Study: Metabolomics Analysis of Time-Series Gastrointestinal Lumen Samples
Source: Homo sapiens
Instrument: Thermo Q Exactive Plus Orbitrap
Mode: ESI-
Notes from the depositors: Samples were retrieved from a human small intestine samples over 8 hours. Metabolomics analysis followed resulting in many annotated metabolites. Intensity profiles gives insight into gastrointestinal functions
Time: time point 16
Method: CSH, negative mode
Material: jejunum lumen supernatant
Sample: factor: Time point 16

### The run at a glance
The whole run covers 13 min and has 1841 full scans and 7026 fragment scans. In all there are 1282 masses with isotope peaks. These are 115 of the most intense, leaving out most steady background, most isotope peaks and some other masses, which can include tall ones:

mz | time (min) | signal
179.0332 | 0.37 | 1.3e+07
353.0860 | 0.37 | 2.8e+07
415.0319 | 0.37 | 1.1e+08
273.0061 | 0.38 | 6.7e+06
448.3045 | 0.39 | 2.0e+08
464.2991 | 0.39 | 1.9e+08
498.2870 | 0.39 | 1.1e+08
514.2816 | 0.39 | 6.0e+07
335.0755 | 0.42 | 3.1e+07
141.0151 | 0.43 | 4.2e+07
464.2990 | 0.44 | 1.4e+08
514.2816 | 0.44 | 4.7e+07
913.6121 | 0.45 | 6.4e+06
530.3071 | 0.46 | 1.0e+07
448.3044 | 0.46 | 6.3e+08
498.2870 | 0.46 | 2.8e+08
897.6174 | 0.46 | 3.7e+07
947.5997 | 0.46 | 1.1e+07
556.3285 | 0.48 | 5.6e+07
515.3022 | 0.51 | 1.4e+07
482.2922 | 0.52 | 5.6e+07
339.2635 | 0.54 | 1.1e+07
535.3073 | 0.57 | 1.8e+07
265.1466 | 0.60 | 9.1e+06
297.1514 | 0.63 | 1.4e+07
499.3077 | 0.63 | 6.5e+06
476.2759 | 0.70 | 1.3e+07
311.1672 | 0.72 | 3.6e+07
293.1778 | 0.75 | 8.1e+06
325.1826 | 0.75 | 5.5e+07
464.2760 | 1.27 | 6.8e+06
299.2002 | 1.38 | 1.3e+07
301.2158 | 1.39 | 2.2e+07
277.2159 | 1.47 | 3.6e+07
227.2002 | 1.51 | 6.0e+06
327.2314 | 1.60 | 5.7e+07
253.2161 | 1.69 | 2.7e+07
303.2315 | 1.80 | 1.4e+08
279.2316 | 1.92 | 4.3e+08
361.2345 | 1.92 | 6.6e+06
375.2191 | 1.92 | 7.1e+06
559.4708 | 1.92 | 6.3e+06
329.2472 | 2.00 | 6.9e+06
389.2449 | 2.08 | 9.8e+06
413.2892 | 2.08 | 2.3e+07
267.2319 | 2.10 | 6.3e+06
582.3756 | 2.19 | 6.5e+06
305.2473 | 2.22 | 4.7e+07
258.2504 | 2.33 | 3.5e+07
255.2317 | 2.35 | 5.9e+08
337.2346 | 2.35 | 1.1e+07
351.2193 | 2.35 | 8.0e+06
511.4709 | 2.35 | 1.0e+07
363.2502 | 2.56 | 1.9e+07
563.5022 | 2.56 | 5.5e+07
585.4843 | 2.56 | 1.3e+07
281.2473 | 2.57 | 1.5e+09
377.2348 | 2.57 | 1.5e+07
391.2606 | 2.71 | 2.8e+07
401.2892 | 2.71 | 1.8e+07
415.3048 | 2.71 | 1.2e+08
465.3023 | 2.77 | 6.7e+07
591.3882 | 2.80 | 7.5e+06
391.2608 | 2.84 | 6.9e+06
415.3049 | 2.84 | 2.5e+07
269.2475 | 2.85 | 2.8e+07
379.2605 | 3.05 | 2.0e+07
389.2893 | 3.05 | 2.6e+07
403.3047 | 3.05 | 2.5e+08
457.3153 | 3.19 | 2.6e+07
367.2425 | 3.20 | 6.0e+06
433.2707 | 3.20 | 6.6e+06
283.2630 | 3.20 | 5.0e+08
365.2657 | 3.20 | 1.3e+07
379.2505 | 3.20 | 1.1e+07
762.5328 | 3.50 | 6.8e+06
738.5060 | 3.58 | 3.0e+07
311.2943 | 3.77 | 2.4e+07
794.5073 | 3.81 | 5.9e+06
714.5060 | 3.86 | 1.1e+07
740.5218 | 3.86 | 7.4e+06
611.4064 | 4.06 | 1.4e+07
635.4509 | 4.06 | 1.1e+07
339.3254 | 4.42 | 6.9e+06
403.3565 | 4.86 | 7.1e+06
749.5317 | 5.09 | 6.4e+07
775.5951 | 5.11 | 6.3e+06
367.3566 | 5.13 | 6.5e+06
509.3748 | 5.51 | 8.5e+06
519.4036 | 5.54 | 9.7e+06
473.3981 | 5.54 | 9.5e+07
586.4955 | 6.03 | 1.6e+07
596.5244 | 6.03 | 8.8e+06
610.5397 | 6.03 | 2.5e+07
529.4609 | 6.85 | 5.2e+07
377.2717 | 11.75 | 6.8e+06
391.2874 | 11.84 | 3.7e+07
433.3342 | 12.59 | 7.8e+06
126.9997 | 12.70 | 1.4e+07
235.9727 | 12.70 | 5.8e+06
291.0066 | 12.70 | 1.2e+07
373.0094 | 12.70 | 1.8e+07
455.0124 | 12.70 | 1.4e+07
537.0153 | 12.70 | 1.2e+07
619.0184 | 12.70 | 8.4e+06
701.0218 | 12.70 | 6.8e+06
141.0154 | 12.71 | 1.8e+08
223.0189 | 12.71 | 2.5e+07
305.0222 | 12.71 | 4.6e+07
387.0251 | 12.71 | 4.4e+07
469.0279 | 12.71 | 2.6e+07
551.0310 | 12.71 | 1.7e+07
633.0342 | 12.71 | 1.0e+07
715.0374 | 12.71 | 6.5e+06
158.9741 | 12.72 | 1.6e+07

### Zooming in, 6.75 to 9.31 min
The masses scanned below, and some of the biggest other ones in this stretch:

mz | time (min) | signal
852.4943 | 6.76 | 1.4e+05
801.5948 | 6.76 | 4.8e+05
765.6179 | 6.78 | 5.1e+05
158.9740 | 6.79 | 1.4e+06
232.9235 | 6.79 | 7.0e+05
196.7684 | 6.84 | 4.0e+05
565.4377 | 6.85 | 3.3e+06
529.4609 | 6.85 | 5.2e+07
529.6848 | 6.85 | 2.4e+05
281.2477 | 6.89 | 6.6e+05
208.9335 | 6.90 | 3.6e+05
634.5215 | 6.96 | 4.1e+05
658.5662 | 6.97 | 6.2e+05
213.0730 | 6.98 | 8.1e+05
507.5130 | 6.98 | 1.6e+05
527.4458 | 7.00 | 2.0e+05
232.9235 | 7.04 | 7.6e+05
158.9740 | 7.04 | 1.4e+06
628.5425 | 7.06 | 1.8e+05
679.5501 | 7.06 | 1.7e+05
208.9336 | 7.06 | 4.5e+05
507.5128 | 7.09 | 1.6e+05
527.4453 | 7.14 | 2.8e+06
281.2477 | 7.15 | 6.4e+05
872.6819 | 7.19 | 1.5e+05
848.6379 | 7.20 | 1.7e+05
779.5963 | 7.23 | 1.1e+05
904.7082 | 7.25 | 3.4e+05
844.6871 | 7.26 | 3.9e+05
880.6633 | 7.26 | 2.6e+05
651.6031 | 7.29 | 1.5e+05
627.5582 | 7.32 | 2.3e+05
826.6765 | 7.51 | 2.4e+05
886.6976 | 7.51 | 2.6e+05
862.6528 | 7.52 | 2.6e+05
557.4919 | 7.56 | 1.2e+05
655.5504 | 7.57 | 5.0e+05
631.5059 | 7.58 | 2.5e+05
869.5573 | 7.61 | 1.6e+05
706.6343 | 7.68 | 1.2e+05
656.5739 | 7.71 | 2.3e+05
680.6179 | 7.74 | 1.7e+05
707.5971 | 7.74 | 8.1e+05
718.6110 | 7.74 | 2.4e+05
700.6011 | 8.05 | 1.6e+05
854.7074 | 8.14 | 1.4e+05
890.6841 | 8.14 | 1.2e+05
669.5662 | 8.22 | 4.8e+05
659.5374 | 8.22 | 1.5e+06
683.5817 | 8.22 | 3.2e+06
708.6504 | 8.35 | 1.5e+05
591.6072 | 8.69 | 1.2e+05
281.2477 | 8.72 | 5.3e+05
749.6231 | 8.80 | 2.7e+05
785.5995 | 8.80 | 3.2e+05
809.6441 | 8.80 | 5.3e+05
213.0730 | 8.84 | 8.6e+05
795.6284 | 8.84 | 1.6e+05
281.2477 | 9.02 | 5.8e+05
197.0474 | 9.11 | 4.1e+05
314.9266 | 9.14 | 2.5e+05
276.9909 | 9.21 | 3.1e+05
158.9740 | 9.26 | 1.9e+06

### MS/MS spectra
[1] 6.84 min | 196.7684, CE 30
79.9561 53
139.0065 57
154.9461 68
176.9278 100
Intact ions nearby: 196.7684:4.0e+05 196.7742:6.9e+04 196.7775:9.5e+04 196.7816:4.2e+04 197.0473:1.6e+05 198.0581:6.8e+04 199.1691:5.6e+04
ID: Likely inorganic or metal-containing ion. Estimated probability 0.65. The spectrum may be mixed.

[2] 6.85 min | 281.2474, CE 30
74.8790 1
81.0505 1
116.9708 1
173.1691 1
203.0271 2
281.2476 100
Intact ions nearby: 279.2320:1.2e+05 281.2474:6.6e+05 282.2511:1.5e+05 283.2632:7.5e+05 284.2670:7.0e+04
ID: Best ion formula, uncertain: C18H33O2-.

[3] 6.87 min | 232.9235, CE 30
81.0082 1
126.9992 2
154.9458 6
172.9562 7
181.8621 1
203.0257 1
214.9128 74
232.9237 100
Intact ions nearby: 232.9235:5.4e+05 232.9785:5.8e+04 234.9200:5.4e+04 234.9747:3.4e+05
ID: Likely inorganic or metal-containing ion. Estimated probability 0.80.

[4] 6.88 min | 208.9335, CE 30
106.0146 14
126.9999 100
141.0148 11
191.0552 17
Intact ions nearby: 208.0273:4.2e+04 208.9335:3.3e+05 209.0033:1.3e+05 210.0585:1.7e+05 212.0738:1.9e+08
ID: Best ion formula, uncertain: C7H4Cl3O-. This scan alone may not settle the call. Much of the strong signal is not assigned to this ion.

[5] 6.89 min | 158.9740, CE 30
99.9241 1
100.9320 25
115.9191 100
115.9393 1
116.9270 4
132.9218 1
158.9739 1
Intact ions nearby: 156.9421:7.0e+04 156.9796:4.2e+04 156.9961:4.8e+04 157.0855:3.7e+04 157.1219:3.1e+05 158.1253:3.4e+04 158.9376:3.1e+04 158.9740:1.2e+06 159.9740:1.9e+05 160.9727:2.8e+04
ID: Likely inorganic or metal-containing ion. Estimated probability 0.80.

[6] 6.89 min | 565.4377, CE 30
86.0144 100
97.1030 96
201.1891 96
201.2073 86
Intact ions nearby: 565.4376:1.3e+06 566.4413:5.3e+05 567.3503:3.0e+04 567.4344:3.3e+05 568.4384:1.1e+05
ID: The ion is C35H62ClO3-. This ion alone may not settle the call.

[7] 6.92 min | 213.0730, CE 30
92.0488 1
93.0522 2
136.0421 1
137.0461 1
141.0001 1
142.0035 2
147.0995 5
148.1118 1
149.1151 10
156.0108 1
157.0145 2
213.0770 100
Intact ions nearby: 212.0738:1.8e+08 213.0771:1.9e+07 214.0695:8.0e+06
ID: Formula: undetermined. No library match. The spectrum may be mixed.

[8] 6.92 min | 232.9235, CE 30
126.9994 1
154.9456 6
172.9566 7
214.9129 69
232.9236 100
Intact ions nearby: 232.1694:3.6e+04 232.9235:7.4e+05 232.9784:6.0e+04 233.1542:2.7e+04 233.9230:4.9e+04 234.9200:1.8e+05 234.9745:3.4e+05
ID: Likely inorganic or metal-containing ion. Estimated probability 0.80.

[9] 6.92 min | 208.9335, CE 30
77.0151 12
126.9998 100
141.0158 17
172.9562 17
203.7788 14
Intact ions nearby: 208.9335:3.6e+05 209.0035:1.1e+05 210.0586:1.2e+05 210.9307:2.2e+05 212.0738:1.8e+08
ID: Reads as magnesium adduct ion (MgC3H2O7Cl-). Estimated probability 0.50.

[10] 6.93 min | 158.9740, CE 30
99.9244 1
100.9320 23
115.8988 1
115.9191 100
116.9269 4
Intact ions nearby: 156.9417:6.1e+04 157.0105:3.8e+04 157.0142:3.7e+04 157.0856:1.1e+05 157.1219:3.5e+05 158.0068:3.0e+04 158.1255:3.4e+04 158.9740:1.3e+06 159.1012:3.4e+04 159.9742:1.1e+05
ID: Likely inorganic or metal-containing ion. Estimated probability 0.80.

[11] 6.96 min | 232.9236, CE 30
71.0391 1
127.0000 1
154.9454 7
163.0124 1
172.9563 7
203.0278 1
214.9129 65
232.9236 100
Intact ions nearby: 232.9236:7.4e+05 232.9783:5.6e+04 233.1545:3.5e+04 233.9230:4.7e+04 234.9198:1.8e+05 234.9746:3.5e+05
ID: Likely inorganic or metal-containing ion. Estimated probability 0.80.

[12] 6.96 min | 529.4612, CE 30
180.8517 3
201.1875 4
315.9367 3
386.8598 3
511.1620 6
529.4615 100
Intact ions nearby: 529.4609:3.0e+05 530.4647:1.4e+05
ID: Best ion formula, uncertain: C35H61O3-. This scan alone may not settle the call.

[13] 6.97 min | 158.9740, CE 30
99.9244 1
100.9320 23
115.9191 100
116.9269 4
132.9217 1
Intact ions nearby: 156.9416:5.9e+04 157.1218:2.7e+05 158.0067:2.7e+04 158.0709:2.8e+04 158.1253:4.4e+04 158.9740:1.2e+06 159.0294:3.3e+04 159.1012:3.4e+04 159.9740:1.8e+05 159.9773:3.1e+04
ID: Likely inorganic or metal-containing ion. Estimated probability 0.80.

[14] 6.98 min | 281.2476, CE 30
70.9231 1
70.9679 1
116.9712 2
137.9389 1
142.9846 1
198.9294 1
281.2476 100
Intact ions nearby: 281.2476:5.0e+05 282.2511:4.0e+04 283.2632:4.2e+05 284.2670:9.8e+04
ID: Best ion formula, uncertain: C18H33O2-.

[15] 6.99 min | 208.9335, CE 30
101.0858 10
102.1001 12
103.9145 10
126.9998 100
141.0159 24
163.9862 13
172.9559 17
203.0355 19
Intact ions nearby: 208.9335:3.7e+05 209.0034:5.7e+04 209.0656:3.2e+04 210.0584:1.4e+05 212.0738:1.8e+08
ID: Reads as magnesium adduct ion (MgC3H2O7Cl-). Estimated probability 0.50.

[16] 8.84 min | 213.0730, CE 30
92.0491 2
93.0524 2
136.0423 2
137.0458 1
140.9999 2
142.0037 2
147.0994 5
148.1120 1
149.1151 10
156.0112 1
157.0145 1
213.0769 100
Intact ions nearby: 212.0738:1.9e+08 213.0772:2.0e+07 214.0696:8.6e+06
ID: Formula: undetermined. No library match. The spectrum may be mixed.

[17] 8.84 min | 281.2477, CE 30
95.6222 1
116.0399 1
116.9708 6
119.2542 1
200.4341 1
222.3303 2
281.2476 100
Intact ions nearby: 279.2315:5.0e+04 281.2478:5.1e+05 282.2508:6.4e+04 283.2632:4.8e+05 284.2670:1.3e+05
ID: Best ion formula, uncertain: C18H33O2-. This scan alone may not settle the call.

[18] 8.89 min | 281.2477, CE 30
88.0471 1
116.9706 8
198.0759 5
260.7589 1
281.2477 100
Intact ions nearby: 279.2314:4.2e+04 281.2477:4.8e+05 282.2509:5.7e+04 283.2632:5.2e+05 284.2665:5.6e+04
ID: The ion is C18H33O2-.

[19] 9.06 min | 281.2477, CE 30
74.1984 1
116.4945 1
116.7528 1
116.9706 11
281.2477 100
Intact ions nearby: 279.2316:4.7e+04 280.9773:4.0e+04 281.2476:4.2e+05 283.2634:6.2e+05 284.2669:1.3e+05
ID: The ion is C18H33O2-. This scan alone may not settle the call.

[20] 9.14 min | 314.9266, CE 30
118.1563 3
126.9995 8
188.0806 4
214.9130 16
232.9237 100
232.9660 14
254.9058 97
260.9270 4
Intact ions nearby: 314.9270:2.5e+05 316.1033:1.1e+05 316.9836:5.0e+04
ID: Likely inorganic or metal-containing ion. Estimated probability 0.80.

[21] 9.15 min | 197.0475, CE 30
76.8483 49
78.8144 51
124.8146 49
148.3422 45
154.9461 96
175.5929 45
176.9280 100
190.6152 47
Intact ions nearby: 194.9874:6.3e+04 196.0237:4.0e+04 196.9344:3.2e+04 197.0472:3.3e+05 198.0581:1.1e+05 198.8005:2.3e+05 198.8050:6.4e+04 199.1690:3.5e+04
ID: Likely inorganic or metal-containing ion. This scan alone may not settle the call. Estimated probability 0.78.

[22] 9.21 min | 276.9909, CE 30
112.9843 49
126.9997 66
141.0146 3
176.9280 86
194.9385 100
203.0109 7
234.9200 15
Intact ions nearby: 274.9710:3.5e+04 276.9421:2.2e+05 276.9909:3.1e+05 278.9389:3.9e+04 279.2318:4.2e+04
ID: Likely inorganic or metal-containing ion. Estimated probability 0.80.

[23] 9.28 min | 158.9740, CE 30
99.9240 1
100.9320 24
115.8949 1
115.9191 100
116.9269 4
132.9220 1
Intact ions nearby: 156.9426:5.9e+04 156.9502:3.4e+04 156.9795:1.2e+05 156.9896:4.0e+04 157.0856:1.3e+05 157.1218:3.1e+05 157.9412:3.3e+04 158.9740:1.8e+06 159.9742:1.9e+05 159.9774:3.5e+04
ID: Likely inorganic or metal-containing ion. Estimated probability 0.80.

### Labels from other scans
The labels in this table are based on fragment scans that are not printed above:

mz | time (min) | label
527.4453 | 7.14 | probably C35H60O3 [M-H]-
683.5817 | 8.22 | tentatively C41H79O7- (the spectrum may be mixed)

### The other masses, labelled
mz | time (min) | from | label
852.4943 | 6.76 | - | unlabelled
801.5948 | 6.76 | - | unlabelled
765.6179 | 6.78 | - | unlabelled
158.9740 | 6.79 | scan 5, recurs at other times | probably an inorganic or metal-containing ion (perhaps background, or a peak's tail)
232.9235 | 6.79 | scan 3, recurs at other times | probably an inorganic or metal-containing ion (perhaps background, or a peak's tail)
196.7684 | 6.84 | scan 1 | probably an inorganic or metal-containing ion
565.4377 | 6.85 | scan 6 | probably C35H62ClO3-
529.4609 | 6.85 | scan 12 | tentatively C35H61O3-
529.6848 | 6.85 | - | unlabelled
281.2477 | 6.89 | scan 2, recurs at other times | tentatively C18H33O2- (perhaps background, or a peak's tail)
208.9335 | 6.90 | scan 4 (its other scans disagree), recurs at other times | tentatively C7H4Cl3O- (the spectrum may be mixed) (perhaps background, or a peak's tail)
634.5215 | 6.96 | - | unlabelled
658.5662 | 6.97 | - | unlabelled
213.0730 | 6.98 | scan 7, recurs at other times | unlabelled (perhaps background, or a peak's tail)
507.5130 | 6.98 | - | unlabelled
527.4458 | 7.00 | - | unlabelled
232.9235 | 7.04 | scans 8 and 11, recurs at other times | probably an inorganic or metal-containing ion (perhaps background, or a peak's tail)
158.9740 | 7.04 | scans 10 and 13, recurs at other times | probably an inorganic or metal-containing ion (perhaps background, or a peak's tail)
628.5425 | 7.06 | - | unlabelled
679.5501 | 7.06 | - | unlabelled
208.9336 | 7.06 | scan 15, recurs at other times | probably a magnesium adduct ion (perhaps background, or a peak's tail)
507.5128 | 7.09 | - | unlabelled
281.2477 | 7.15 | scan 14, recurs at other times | tentatively C18H33O2- (perhaps background, or a peak's tail)
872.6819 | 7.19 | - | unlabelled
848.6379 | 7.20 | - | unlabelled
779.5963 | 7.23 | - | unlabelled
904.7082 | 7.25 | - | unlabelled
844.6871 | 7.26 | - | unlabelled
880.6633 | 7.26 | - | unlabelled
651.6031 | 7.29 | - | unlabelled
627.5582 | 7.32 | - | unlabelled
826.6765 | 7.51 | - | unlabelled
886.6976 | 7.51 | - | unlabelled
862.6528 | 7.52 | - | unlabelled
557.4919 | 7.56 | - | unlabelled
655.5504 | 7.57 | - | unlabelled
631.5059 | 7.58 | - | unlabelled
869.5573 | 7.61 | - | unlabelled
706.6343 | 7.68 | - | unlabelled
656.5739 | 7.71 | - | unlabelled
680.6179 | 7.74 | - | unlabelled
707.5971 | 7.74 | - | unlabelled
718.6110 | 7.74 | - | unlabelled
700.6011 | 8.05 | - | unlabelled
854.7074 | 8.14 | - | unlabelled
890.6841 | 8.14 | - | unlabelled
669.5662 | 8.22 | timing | probably [M+HCOO]- of the molecule that gives 683.5817 (tentatively C39H76O5)
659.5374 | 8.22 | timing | probably [M+Cl]- of the molecule that gives 683.5817 (tentatively C39H76O5)
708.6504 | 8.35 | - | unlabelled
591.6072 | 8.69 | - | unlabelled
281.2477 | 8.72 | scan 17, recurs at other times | tentatively C18H33O2- (perhaps background, or a peak's tail)
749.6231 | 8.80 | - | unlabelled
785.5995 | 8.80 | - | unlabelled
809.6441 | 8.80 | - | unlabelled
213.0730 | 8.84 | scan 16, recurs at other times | unlabelled (perhaps background, or a peak's tail)
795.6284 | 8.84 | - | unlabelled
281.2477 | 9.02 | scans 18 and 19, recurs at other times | probably C18H33O2- (perhaps background, or a peak's tail)
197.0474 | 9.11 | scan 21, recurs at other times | probably an inorganic or metal-containing ion (perhaps background, or a peak's tail)
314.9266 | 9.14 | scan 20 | probably an inorganic or metal-containing ion
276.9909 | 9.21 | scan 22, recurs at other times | probably an inorganic or metal-containing ion (perhaps background, or a peak's tail)
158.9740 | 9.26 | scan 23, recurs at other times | probably an inorganic or metal-containing ion (perhaps background, or a peak's tail)

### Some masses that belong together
- At 8.22 min, 3 masses probably come from one molecule, C39H76O5: 683.5817 [M+CH3COO]-, 669.5662 [M+HCOO]- and 659.5374 [M+Cl]-.